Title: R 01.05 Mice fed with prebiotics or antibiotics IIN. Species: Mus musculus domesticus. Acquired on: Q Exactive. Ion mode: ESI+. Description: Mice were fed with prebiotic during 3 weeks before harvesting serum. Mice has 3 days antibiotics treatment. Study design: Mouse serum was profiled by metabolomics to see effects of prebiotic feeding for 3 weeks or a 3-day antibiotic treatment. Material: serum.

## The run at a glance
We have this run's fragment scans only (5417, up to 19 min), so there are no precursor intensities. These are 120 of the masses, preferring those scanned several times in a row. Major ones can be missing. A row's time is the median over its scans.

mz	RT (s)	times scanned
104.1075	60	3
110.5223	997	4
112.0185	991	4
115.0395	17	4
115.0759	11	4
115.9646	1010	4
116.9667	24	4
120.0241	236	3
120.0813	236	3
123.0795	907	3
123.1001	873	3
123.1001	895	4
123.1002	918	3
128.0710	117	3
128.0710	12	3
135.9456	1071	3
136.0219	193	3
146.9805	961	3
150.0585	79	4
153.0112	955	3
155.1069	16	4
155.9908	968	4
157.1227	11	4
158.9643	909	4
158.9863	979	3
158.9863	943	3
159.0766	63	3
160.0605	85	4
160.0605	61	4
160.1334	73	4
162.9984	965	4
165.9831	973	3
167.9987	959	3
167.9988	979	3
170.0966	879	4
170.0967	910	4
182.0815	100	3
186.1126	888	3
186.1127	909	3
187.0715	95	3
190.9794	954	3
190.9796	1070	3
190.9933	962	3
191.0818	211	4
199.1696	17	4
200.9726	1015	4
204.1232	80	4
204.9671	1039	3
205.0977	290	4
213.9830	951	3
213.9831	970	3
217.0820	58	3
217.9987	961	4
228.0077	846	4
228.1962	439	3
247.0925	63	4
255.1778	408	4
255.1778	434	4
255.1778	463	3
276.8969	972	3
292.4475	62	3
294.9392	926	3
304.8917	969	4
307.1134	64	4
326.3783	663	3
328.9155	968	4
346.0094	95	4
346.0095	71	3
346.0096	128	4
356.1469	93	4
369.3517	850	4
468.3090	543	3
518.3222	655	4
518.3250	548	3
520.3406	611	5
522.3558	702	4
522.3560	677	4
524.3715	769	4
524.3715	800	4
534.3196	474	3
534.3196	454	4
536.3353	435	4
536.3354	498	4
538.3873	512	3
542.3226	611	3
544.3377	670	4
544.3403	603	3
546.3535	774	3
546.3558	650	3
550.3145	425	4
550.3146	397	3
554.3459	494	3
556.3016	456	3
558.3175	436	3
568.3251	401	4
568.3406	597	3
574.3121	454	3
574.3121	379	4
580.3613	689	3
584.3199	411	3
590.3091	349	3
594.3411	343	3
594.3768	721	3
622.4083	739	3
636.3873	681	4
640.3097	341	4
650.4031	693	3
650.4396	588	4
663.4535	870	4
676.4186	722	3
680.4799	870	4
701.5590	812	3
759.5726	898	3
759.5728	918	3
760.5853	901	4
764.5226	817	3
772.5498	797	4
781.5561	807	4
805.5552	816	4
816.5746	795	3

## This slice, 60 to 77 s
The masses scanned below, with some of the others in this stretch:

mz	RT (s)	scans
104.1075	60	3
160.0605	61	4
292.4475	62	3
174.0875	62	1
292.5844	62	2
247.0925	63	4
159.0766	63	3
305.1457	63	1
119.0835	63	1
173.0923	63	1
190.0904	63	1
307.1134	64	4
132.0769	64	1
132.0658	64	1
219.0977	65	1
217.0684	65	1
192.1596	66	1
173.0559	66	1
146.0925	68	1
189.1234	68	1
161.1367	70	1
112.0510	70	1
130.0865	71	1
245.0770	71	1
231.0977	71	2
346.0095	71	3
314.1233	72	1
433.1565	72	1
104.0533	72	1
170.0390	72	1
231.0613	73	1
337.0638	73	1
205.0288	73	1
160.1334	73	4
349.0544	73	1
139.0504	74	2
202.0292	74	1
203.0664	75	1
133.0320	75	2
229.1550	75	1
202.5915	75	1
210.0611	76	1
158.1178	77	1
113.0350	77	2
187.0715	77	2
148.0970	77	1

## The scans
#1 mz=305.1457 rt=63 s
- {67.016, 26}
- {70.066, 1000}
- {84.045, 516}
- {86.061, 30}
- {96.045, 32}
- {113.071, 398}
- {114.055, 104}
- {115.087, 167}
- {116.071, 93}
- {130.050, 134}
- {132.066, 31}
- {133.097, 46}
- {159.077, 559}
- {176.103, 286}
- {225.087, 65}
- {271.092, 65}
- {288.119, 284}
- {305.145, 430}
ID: [M+H]+ of C11H20N4O6, probably gamma-glutamylcitrulline, NC(=O)NCCCC(NC(=O)CCC(N)C(=O)O)C(=O)O. Class: Carboxylic acids and derivatives.
Chance of each structure for C11H20N4O6 [M+H]+: 0.77 gamma-glutamylcitrulline, NC(=O)NCCCC(NC(=O)CCC(N)C(=O)O)C(=O)O | 0.23 something else
Peak assignments: 305.145 C11H21N4O6+ precursor | 176.103 C6H14N3O3+ loss of C5H7NO3 | 159.077 C6H11N2O3+ loss of C5H10N2O3 | 133.097 C5H13N2O2+ loss of C6H8N2O4 | 130.050 C5H8NO3+ loss of C6H13N3O3 | 116.071 C5H10NO2+ loss of C6H11N3O4 | 115.087 C5H11N2O+ loss of C6H10N2O5 | 114.055 C5H8NO2+ loss of C6H13N3O4 | 113.071 C5H9N2O+ loss of C6H12N2O5 | 84.045 C4H6NO+ | 70.066 C4H8N+

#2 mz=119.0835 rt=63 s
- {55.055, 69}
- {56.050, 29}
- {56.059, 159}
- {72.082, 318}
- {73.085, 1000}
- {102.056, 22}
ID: By mass alone: 72.082 C4H10N+, 55.055 C4H7+.

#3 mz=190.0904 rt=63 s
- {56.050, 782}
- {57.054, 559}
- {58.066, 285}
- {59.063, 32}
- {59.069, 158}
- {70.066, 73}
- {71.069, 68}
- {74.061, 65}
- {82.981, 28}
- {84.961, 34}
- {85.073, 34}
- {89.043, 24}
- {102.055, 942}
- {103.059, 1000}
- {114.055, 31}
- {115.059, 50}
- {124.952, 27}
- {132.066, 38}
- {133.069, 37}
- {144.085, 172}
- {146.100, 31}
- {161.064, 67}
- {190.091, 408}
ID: Likely formula C8H15NO2S ([M+H]+, ion C8H16NO2S+).
Peak assignments: 190.091 C8H16NO2S+ precursor | 161.064 C7H13O2S+ loss of CH3N | 144.085 C7H14NS+ loss of CH2O2 | 115.059 C6H11S+ loss of C2H5NO2 | 103.059 C5H11S+ loss of C3H5NO2 | 102.055 C4H8NO2+ loss of C4H8S | 74.061 C3H8NO+ loss of C5H8OS | 70.066 C4H8N+ loss of C4H8O2S | 58.066 C3H8N+ loss of C5H8O2S | 56.050 C3H6N+ loss of C5H10O2S

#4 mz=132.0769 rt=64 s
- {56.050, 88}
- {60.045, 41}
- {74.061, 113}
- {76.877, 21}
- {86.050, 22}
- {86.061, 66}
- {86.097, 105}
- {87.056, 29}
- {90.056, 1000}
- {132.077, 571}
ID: [M+H]+ of C4H9N3O2, probably Creatine, CN(CC(=O)O)C(=N)N. Class: Carboxylic acids and derivatives.
Chance of each structure for C4H9N3O2 [M+H]+: 0.88 Creatine, CN(CC(=O)O)C(=N)N | 0.12 something else
Peak assignments: 132.077 C4H10N3O2+ precursor | 90.056 C3H8NO2+ loss of CH2N2 | 74.061 C3H8NO+ loss of CH2N2O | 60.045 C2H6NO+ loss of C2H4N2O | 56.050 C3H6N+ loss of CH4N2O2

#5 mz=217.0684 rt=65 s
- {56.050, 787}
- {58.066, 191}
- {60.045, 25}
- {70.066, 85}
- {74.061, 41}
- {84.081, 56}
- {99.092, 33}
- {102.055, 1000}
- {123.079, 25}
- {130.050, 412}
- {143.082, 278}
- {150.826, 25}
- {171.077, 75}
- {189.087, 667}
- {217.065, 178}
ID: By mass alone: 171.077 C7H11N2O3+, 143.082 C6H11N2O2+, 70.066 C4H8N+.

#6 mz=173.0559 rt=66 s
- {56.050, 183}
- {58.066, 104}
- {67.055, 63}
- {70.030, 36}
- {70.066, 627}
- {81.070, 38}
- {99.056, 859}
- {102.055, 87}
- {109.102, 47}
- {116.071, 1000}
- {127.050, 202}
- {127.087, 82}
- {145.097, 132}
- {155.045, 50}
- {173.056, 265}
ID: Ion formula C6H9N2O4+; adduct and structure open.
Chance of each structure for C6H8N2O4 [M+H]+: 0.27 2-(4-methyl-2,5-dioxoimidazolidin-1-yl)acetic acid, CC1NC(=O)N(CC(=O)O)C1=O | 0.03 2-(2,3-dioxopiperazin-1-yl)acetic acid, O=C(O)CN1CCNC(=O)C1=O | 0.70 something else
Peak assignments: 173.056 C6H9N2O4+ precursor | 155.045 C6H7N2O3+ loss of H2O | 127.050 C5H7N2O2+ loss of CH2O2 | 102.055 C4H8NO2+ loss of C2HNO2 | 99.056 C4H7N2O+ loss of C2H2O3 | 70.066 C4H8N+ loss of C2HNO4 | 67.055 C5H7+ loss of CH2N2O4 | 58.066 C3H8N+ loss of C3HNO4 | 56.050 C3H6N+ loss of C3H3NO4

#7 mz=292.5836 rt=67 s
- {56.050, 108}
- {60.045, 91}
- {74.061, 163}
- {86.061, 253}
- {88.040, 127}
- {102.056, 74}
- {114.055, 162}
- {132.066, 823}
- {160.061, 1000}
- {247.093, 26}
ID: By mass alone: 88.040 C3H6NO2+, 86.061 C4H8NO+, 74.061 C3H8NO+, 60.045 C2H6NO+.

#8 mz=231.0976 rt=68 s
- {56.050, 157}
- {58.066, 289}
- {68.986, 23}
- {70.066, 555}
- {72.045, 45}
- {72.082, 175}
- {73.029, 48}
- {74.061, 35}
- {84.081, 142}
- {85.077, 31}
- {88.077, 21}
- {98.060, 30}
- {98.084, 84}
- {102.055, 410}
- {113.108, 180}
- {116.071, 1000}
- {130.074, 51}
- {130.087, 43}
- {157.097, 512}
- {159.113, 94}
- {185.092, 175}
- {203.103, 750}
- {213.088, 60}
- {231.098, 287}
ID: Likely formula C9H14N2O5 ([M+H]+, ion C9H15N2O5+). Class: Carboxylic acids and derivatives.
Peak assignments: 231.098 C9H15N2O5+ precursor | 213.088 C9H13N2O4+ loss of H2O | 203.103 C8H15N2O4+ loss of CO | 185.092 C8H13N2O3+ loss of CH2O2 | 159.113 C7H15N2O2+ loss of C2O3 | 157.097 C7H13N2O2+ loss of C2H2O3 | 130.087 C6H12NO2+ loss of C3H3NO3 | 116.071 C5H10NO2+ loss of C4H5NO3 | 113.108 C6H13N2+ loss of C3H2O5 | 102.055 C4H8NO2+ loss of C5H7NO3 | 84.081 C5H10N+ loss of C4H5NO5 | 73.029 C3H5O2+ loss of C6H10N2O3 | 72.082 C4H10N+ loss of C5H5NO5 | 72.045 C3H6NO+ loss of C6H9NO4 | 70.066 C4H8N+ loss of C5H7NO5 | 58.066 C3H8N+ loss of C6H7NO5 | 56.050 C3H6N+ loss of C6H9NO5

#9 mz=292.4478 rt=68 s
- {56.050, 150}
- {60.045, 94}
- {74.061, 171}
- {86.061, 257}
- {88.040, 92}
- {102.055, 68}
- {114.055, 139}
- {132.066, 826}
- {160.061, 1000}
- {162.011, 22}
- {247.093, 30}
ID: By mass alone: 88.040 C3H6NO2+, 86.061 C4H8NO+, 74.061 C3H8NO+, 60.045 C2H6NO+, 56.050 C3H6N+.

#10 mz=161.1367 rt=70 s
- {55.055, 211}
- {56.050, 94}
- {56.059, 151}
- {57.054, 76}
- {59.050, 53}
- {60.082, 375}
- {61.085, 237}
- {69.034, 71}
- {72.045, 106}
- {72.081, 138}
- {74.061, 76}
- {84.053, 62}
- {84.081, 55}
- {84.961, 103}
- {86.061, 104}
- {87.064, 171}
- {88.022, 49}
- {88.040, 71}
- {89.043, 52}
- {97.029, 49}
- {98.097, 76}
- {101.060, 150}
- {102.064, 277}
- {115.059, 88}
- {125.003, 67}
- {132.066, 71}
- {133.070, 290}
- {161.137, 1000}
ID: Ion formula C8H18NO2+; adduct and structure open. What was isolated is the M+1 isotope of that ion.

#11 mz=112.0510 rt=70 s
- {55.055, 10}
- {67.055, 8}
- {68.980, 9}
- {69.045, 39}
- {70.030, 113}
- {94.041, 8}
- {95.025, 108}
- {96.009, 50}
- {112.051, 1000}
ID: [M+H]+ of C4H5N3O, probably Cytosine, N=c1ccnc(O)[nH]1. Class: Diazines.
Chance of each structure for C4H5N3O [M+H]+: 0.72 Cytosine, N=c1ccnc(O)[nH]1 | 0.04 Isocytosine, Nc1nc(=O)cc[nH]1 | 0.24 something else
Peak assignments: 112.051 C4H6N3O+ precursor | 95.025 C4H3N2O+ loss of NH3 | 94.041 C4H4N3+ loss of H2O | 70.030 C3H4NO+ loss of CH2N2 | 69.045 C3H5N2+ loss of HNCO

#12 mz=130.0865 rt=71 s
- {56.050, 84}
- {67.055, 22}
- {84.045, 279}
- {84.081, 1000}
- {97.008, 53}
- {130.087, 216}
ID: Tentatively Pipecolic acid, O=C(O)C1CCCCN1 (C6H11NO2, [M+H]+). Class: Carboxylic acids and derivatives.
Chance of each structure for C6H11NO2 [M+H]+: 0.69 Pipecolic acid, O=C(O)C1CCCCN1 | 0.31 something else
Peak assignments: 130.087 C6H12NO2+ precursor | 84.081 C5H10N+ loss of CH2O2 | 84.045 C4H6NO+ loss of C2H6O | 56.050 C3H6N+ loss of C3H6O2

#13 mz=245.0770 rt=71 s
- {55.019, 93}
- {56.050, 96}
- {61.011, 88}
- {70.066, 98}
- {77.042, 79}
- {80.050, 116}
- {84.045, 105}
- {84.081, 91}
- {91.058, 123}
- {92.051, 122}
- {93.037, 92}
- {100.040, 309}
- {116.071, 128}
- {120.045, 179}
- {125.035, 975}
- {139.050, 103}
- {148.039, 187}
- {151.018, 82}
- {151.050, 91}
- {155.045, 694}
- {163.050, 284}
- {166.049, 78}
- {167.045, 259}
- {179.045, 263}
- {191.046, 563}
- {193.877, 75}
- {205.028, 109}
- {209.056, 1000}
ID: [M+H]+ of C9H12N2O6, probably Pseudouridine, O=c1[nH]cc(C2OC(CO)C(O)C2O)c(=O)[nH]1.
Chance of each structure for C9H12N2O6 [M+H]+: 0.85 Pseudouridine, O=c1[nH]cc(C2OC(CO)C(O)C2O)c(=O)[nH]1 | 0.15 something else
Peak assignments: 209.056 C9H9N2O4+ loss of 2 H2O | 191.046 C9H7N2O3+ loss of 3 H2O | 179.045 C8H7N2O3+ | 167.045 C7H7N2O3+ loss of C2H6O3 | 163.050 C8H7N2O2+ | 155.045 C6H7N2O3+ loss of C3H6O3 | 151.050 C7H7N2O2+ loss of C2H6O4 | 148.039 C8H6NO2+ | 139.050 C6H7N2O2+ loss of C3H6O4 | 125.035 C5H5N2O2+ loss of C4H8O4 | 120.045 C7H6NO+ loss of C2H7NO5 | 116.071 C5H10NO2+ loss of C4H3NO4 | 100.040 C4H6NO2+ loss of C5H7NO4 | 92.051 C6H6N+ loss of C3H7NO6 | 84.081 C5H10N+ loss of C4H3NO6 | 84.045 C4H6NO+ loss of C5H7NO5 | 80.050 C5H6N+ loss of C4H7NO6 | 70.066 C4H8N+ loss of C5H5NO6 | 56.050 C3H6N+ loss of C6H7NO6 | 55.019 C3H3O+ loss of C6H10N2O5

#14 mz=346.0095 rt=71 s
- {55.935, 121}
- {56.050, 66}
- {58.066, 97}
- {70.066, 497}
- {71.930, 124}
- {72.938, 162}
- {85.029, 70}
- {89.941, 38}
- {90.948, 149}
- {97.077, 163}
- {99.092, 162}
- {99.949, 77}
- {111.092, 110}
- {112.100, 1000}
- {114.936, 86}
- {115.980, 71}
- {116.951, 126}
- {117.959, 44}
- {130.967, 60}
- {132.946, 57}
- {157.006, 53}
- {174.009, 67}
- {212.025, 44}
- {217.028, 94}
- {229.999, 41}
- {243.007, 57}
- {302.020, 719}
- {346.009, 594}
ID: Likely iron adduct ion: FeC10H14N2O8+.

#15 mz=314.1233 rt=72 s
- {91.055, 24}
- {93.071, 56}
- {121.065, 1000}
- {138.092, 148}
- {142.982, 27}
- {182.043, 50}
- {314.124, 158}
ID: [M+H]+ of C14H19NO7; a weak lead is Tyramine glucuronide, NCCc1ccc(OC2OC(C(=O)O)C(O)C(O)C2O)cc1 or something close to it. Class: Organooxygen compounds.
Chance of each structure for C14H19NO7 [M+H]+: 0.15 Tyramine glucuronide, NCCc1ccc(OC2OC(C(=O)O)C(O)C(O)C2O)cc1 | 0.85 something else
Peak assignments: 314.124 C14H20NO7+ precursor | 138.092 C8H12NO+ loss of C6H8O6 | 121.065 C8H9O+ loss of C6H11NO6 | 93.071 C7H9+

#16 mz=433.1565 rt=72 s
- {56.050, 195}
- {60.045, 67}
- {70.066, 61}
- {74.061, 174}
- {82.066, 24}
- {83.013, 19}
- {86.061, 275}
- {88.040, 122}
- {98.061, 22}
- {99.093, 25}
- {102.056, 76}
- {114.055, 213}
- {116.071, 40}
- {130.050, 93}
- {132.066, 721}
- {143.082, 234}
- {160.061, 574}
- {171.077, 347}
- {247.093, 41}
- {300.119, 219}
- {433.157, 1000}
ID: Ion formula probably C16H25N4O10+.
Peak assignments: 433.157 C16H25N4O10+ precursor | 247.093 C9H15N2O6+ loss of C7H10N2O4 | 171.077 C7H11N2O3+ | 160.061 C6H10NO4+ | 143.082 C6H11N2O2+ | 132.066 C5H10NO3+ | 130.050 C5H8NO3+ | 116.071 C5H10NO2+ | 114.055 C5H8NO2+ | 102.056 C4H8NO2+ | 88.040 C3H6NO2+ | 86.061 C4H8NO+ | 74.061 C3H8NO+ | 70.066 C4H8N+ | 60.045 C2H6NO+ | 56.050 C3H6N+

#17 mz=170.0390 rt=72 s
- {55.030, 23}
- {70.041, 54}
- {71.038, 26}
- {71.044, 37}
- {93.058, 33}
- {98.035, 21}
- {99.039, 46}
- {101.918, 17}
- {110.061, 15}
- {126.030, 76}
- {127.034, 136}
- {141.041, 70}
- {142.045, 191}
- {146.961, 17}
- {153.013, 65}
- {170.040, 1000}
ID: Ion formula C5H5N4O3+; adduct and structure open. What was isolated is the M+1 isotope of that ion.

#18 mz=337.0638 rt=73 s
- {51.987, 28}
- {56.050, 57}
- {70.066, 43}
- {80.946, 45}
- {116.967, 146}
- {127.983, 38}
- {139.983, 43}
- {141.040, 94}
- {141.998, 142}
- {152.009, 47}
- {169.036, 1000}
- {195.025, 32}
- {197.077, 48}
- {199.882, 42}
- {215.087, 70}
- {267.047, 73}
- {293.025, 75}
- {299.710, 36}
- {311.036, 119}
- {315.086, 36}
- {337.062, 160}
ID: Ion formula probably C10H9N8O6+.
Peak assignments: 337.062 C10H9N8O6+ precursor | 169.036 C5H5N4O3+ loss of C5H4N4O3

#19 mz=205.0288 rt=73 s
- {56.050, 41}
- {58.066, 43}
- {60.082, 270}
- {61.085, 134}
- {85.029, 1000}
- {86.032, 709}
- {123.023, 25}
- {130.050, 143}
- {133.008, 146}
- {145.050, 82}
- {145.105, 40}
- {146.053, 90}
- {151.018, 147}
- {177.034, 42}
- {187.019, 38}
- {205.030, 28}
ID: By mass alone: 130.050 C5H8NO3+, 85.029 C4H5O2+. Possible markers: 85.029 (the acylcarnitine marker).

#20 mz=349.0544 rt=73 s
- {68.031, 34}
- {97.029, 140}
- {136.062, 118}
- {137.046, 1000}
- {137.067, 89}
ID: [M+H]+ of C10H13N4O8P, probably Inosine-5'-monophosphate, O=c1nc[nH]c2c1ncn2C1OC(COP(=O)(O)O)C(O)C1O. Class: Purine nucleotides.
Chance of each structure for C10H13N4O8P [M+H]+: 0.87 Inosine-5'-monophosphate, O=c1nc[nH]c2c1ncn2C1OC(COP(=O)(O)O)C(O)C1O | 0.13 something else
Peak assignments: 136.062 C4H10NO4+ | 97.029 C5H5O2+

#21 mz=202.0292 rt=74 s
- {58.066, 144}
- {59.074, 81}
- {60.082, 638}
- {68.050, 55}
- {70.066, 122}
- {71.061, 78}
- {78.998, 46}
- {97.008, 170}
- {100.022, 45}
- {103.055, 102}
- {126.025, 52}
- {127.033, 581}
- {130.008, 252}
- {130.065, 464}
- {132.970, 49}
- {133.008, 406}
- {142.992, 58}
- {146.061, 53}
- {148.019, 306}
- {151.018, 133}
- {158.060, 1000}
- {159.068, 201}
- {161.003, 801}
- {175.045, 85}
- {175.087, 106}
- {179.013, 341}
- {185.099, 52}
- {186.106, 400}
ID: By mass alone: 71.061 C3H7N2+, 70.066 C4H8N+, 68.050 C4H6N+, 58.066 C3H8N+.

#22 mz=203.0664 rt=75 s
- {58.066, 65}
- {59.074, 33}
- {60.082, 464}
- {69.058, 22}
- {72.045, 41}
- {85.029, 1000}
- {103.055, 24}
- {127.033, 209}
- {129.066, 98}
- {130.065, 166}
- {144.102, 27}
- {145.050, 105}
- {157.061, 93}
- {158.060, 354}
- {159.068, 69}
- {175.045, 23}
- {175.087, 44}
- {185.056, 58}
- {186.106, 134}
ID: Ion formula probably C7H11N2O5+.

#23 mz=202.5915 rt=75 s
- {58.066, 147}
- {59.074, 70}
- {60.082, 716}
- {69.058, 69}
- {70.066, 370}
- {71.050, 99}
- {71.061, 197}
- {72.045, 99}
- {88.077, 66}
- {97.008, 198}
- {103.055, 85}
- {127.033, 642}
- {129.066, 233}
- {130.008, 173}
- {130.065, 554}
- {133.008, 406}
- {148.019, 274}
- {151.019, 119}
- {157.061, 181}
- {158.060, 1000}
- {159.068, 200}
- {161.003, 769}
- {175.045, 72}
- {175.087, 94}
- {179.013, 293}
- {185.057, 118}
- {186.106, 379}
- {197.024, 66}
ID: Unassigned.

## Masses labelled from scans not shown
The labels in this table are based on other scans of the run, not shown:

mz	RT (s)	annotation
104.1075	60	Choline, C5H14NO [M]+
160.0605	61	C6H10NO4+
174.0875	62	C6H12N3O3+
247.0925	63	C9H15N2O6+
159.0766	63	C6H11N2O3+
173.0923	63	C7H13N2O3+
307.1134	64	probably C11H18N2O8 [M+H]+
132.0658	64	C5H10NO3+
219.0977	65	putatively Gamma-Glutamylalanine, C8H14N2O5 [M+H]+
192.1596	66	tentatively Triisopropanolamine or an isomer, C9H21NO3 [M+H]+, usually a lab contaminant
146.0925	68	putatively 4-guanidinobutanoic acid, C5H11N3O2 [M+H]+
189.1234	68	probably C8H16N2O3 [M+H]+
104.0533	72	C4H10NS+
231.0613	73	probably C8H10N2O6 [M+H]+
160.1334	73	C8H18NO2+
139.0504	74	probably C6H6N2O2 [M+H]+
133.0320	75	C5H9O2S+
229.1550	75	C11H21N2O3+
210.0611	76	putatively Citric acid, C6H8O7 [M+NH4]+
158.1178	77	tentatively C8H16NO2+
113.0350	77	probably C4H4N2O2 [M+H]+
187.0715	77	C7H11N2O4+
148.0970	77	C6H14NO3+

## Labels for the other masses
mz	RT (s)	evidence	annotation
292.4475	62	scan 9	unknown
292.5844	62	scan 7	unknown
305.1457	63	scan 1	likely gamma-glutamylcitrulline, C11H20N4O6 [M+H]+
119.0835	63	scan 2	unknown
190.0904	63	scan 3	probably C8H15NO2S [M+H]+
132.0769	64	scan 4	likely Creatine, C4H9N3O2 [M+H]+
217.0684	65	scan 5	unknown
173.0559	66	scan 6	C6H9N2O4+
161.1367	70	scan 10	perhaps an isotope peak of C8H18NO2+
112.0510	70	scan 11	likely Cytosine, C4H5N3O [M+H]+
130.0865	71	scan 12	tentatively Pipecolic acid, C6H11NO2 [M+H]+
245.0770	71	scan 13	likely Pseudouridine, C9H12N2O6 [M+H]+
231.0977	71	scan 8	probably C9H14N2O5 [M+H]+
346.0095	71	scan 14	probably an iron adduct ion
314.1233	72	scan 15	tentatively Tyramine glucuronide or an isomer, C14H19NO7 [M+H]+
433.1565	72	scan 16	tentatively C16H25N4O10+
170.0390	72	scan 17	perhaps an isotope peak of C5H5N4O3+
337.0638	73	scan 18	tentatively C10H9N8O6+
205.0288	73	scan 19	unknown
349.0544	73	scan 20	likely Inosine-5'-monophosphate, C10H13N4O8P [M+H]+
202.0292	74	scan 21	unknown
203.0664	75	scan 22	tentatively C7H11N2O5+
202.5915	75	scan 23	unknown